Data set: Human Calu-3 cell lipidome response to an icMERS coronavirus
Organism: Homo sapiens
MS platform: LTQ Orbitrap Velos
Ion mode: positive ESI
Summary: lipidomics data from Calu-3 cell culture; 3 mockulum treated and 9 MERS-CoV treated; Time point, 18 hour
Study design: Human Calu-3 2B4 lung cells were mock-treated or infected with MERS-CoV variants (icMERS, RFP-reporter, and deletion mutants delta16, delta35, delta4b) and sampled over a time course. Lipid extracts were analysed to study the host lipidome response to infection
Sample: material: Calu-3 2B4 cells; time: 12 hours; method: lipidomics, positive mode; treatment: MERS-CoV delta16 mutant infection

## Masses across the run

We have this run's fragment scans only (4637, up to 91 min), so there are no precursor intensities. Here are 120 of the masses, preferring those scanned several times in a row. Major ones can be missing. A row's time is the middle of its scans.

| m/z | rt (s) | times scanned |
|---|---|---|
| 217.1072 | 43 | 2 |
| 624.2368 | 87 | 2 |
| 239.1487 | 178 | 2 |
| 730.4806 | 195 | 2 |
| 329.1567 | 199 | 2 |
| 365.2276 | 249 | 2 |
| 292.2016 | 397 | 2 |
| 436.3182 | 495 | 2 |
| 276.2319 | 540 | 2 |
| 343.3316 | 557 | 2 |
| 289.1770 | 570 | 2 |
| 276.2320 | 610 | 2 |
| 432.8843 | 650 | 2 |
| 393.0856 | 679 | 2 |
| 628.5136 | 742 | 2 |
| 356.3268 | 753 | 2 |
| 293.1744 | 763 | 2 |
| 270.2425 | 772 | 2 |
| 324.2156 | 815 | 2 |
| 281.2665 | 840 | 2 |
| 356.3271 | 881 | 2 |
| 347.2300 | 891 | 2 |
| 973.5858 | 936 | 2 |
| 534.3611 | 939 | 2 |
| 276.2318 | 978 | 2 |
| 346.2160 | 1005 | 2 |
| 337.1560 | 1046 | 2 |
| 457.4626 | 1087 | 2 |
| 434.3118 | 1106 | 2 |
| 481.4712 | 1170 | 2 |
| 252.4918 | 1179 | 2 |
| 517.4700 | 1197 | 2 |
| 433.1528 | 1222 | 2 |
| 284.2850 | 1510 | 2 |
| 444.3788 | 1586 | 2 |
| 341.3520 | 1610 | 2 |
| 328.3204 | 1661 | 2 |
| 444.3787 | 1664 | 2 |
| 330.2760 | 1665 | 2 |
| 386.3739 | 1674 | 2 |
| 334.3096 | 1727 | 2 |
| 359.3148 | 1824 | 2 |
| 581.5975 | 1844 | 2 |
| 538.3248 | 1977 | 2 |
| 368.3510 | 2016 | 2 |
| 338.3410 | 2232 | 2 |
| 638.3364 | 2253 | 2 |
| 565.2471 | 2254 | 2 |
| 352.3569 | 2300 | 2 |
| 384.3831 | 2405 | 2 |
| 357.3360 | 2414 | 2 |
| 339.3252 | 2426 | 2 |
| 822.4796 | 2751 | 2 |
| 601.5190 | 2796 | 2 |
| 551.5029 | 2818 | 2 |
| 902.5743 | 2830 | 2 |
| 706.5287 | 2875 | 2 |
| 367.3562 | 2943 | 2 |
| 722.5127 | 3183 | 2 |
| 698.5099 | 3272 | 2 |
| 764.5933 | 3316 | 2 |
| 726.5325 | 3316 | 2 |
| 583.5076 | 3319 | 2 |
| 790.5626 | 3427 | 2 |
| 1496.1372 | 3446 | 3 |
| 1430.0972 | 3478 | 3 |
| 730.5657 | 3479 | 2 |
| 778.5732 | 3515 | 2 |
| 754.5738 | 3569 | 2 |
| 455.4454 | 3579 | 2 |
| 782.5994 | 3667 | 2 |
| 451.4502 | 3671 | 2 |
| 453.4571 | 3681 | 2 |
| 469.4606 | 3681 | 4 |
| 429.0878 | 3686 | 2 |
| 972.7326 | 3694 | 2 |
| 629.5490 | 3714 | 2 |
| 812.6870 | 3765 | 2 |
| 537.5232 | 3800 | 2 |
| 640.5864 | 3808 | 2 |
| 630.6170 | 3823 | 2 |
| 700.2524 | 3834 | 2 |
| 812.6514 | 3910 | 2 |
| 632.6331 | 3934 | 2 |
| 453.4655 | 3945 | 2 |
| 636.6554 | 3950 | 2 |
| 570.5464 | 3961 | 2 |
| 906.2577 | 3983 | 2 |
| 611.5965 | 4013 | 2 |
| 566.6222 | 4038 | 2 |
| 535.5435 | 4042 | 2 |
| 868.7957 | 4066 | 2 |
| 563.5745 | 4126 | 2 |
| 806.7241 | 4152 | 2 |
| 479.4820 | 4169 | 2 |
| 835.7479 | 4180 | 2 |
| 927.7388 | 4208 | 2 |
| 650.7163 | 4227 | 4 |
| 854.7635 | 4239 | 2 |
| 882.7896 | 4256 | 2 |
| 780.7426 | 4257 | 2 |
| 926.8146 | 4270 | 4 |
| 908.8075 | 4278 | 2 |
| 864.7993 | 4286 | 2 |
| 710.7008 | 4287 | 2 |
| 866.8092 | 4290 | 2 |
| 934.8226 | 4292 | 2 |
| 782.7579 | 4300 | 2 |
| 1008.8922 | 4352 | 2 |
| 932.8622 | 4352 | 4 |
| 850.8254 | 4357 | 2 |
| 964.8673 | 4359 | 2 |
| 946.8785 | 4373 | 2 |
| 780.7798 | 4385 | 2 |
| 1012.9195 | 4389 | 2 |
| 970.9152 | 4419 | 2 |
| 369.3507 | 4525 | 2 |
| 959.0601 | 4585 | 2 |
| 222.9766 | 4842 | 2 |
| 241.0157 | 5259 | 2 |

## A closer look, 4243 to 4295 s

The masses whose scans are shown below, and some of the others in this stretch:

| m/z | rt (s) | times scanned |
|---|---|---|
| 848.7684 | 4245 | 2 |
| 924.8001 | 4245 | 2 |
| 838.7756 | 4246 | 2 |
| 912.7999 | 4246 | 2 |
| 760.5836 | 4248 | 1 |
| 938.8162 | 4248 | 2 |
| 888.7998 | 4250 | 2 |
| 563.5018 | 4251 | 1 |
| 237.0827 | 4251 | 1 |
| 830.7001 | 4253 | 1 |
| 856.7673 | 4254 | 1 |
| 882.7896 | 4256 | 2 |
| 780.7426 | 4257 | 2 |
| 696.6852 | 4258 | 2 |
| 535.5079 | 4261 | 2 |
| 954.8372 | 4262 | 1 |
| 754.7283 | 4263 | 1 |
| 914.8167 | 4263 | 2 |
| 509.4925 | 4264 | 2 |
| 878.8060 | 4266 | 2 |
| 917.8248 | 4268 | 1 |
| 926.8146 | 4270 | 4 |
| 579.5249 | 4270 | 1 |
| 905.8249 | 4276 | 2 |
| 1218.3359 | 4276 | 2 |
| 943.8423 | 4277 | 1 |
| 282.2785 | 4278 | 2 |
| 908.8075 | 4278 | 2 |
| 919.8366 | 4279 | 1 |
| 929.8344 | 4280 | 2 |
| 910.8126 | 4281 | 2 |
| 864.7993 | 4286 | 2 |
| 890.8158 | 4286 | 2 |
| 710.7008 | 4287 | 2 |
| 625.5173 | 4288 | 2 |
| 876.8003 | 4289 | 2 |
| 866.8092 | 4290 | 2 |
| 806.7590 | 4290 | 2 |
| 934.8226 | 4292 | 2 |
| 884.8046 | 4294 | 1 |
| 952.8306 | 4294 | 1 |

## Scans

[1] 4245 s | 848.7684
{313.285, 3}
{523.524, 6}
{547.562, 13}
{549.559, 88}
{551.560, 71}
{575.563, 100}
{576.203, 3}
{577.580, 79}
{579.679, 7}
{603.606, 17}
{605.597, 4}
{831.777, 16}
Ion formula probably C53H102NO6+. This scan alone may not settle the call.

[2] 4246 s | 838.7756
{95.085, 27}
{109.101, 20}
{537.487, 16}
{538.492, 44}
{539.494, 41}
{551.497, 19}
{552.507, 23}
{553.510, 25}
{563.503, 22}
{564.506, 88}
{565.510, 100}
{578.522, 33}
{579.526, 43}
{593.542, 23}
Ion formula probably C52H102NO6+. The selected precursor is its M+2 isotope peak.

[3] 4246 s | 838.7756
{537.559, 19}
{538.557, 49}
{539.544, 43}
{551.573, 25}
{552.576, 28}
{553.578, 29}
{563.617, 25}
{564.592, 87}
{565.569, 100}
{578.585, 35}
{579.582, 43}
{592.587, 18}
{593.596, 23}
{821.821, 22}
Ion formula probably C52H102NO6+. The selected precursor is its M+2 isotope peak.

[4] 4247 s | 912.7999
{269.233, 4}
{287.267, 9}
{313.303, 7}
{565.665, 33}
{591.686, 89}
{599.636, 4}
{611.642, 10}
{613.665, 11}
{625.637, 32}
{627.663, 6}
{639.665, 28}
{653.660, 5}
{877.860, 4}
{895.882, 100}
Ion formula probably C58H106NO6+.

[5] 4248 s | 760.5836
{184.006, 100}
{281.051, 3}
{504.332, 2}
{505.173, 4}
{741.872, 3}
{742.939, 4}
The ion is C42H83NO8P+. This scan alone may not settle the call.

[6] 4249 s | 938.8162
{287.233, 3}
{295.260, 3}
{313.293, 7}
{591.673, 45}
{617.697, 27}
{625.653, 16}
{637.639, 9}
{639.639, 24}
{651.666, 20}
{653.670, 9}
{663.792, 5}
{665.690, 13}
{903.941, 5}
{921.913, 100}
Ion formula probably C60H108NO6+. This scan alone may not settle the call.

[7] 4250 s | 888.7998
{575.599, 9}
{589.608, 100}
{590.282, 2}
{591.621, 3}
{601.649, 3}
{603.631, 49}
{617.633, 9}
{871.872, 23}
Ion formula probably C56H106NO6+.

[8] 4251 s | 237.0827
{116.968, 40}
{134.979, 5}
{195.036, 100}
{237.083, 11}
Likely inorganic or metal-containing ion.

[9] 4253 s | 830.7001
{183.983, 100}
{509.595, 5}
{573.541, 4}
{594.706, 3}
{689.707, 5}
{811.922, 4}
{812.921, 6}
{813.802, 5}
Ion formula probably C48H97NO7P+. This scan alone may not settle the call. Much of the strong signal is not assigned to this ion.

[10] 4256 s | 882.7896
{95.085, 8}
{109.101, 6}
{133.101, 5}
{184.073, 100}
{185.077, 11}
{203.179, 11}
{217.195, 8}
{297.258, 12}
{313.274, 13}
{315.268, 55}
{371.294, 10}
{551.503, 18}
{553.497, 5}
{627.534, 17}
By mass alone: 133.101 C10H13+, 109.101 C8H13+, 95.085 C7H11+.

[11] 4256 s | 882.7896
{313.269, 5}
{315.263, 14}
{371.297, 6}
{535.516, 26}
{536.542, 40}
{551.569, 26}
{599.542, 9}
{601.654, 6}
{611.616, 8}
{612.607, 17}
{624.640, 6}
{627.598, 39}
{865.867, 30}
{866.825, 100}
Ion formula probably C57H104NO5+. Much of the strong signal is not assigned to this ion.

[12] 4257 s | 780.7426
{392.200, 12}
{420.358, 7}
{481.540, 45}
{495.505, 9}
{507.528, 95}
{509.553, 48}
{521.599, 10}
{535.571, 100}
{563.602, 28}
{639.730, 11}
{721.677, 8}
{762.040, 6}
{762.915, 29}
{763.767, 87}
Ion formula probably C49H98NO5+.

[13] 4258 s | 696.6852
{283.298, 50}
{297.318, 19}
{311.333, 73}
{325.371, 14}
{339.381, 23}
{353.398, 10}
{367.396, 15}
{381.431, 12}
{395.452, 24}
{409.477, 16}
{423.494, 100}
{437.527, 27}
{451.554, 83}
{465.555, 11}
Ion formula probably C44H90NO4+.

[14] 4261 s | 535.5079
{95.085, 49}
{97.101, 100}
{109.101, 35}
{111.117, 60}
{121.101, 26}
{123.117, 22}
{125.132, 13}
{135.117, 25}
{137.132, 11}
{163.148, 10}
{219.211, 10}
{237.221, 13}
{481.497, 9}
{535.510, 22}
Ion formula probably C35H67O3+.

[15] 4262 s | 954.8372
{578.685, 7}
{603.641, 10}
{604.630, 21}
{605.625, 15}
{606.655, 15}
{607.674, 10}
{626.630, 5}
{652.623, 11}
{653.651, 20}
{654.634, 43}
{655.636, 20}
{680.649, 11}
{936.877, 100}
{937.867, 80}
Ion formula probably C61H110NO6+. The selected precursor is its M+2 isotope peak.

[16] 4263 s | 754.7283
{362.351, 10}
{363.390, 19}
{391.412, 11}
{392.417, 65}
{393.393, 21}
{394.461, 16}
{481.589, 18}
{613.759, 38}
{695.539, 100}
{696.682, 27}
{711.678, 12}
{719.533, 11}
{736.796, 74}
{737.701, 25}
Ion formula probably C47H96NO5+. This scan alone may not settle the call.

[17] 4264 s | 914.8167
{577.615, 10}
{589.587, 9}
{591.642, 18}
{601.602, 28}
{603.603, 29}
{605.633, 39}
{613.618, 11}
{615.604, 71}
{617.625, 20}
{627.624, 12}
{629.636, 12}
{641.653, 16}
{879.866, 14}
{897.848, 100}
Ion formula probably C58H108NO6+.

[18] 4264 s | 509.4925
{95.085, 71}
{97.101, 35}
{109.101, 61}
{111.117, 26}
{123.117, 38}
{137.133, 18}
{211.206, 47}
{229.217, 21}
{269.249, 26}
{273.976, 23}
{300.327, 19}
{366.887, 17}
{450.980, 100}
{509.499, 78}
By mass alone: 123.117 C9H15+, 111.117 C8H15+, 109.101 C8H13+, 97.101 C7H13+, 95.085 C7H11+.

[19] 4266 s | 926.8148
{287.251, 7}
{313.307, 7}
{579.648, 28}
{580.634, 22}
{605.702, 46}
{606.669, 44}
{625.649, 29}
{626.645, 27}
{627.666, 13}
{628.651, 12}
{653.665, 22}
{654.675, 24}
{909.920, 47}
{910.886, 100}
Ion formula probably C59H108NO6+.

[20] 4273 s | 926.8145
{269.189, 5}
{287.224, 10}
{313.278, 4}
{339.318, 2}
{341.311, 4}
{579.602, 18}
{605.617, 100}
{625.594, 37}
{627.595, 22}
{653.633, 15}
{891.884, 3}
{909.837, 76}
The ion is C59H108NO6+. This scan alone may not settle the call. Much of the strong signal is not assigned to this ion.

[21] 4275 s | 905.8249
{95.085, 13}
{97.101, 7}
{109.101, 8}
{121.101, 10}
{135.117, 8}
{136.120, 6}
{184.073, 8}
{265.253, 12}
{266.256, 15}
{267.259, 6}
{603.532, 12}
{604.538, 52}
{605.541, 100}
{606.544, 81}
By mass alone: 135.117 C10H15+, 121.101 C9H13+, 109.101 C8H13+, 97.101 C7H13+, 95.085 C7H11+.

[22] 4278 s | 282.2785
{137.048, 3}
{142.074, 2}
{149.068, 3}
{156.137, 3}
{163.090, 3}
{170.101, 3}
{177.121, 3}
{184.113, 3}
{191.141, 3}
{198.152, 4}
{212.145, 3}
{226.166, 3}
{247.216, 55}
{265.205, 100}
The ion is C18H36NO+. This scan alone may not settle the call. Much of the strong signal is not assigned to this ion.

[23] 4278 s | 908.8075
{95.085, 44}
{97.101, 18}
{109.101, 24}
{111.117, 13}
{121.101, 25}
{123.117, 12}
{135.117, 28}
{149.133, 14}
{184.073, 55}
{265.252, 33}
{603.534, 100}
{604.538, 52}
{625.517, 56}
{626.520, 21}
By mass alone: 135.117 C10H15+, 121.101 C9H13+, 109.101 C8H13+, 97.101 C7H13+, 95.085 C7H11+.

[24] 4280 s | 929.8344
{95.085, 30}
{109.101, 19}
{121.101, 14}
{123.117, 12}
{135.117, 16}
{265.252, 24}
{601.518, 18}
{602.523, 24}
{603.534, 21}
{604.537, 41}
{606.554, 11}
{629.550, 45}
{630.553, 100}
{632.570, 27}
Ion formula probably C59H110NO6+. The selected precursor is its M+1 isotope peak.

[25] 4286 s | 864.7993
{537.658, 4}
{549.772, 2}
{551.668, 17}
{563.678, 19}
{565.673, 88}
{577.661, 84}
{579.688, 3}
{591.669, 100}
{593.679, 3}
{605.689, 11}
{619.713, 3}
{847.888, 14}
Ion formula probably C54H106NO6+.

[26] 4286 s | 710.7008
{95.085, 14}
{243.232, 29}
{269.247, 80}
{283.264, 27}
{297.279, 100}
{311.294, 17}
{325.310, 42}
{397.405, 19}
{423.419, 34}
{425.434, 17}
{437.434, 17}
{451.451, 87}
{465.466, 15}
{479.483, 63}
Ion C45H92NO4+, likely [M+NH4]+ of C45H88O4; structure open.

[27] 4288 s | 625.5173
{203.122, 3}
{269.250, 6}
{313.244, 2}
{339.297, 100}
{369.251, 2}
The ion is C39H70NaO4+. This ion alone may not settle the call. Much of the strong signal is not assigned to this ion.

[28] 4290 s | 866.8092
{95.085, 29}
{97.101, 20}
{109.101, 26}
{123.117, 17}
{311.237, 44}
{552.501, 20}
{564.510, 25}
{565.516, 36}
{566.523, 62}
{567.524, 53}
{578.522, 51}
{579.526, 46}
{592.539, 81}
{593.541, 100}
Ion formula probably C54H106NO6+. The selected precursor is its M+2 isotope peak.

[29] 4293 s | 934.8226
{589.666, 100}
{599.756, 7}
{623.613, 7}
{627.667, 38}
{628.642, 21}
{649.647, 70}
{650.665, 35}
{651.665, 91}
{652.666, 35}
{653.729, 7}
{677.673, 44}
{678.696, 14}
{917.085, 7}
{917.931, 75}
Ion formula probably C61H108NO5+. This scan alone may not settle the call.

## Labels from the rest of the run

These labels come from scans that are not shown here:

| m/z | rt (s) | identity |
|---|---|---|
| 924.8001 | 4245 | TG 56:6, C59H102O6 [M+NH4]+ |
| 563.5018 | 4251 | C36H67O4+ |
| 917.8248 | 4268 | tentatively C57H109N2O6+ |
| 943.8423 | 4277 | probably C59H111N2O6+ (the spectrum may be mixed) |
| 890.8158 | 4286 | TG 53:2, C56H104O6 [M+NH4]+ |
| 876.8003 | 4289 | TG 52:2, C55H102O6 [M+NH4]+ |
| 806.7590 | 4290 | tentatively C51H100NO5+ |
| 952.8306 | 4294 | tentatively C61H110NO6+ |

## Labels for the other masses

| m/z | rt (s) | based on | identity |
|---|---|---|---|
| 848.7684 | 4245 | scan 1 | tentatively C53H102NO6+ |
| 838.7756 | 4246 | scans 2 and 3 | perhaps an isotope peak of C52H102NO6+ |
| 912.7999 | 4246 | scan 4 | tentatively C58H106NO6+ |
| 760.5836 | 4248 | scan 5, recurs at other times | probably C42H83NO8P+ (perhaps background, or a peak's tail) |
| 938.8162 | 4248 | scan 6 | tentatively C60H108NO6+ |
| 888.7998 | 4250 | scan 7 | tentatively C56H106NO6+ |
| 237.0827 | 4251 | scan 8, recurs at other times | probably an inorganic or metal-containing ion (perhaps background, or a peak's tail) |
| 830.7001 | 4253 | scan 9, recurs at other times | tentatively C48H97NO7P+ (the spectrum may be mixed) (perhaps background, or a peak's tail) |
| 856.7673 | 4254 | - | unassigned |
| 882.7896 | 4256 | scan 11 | tentatively C57H104NO5+ (the spectrum may be mixed) |
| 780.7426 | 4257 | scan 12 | tentatively C49H98NO5+ |
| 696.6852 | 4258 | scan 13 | tentatively C44H90NO4+ |
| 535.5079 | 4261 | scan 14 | tentatively C35H67O3+ |
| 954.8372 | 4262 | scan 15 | perhaps an isotope peak of C61H110NO6+ |
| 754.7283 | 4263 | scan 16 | tentatively C47H96NO5+ |
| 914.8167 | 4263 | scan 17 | tentatively C58H108NO6+ |
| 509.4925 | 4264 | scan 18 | unassigned |
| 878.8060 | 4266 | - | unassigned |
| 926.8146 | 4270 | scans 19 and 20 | tentatively C59H108NO6+ |
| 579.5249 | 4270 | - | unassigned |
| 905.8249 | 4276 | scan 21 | unassigned |
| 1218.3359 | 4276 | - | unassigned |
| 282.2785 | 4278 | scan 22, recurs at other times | probably C18H36NO+ (the spectrum may be mixed) (perhaps background, or a peak's tail) |
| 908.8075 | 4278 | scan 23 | unassigned |
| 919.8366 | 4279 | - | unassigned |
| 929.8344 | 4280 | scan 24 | perhaps an isotope peak of C59H110NO6+ |
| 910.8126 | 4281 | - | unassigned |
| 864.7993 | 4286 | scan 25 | tentatively C54H106NO6+ |
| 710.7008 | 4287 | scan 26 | probably C45H88O4 [M+NH4]+ |
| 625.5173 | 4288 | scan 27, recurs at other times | probably C39H70NaO4+ (the spectrum may be mixed) (perhaps background, or a peak's tail) |
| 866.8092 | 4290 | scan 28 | perhaps an isotope peak of C54H106NO6+ |
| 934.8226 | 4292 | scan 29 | tentatively C61H108NO5+ |
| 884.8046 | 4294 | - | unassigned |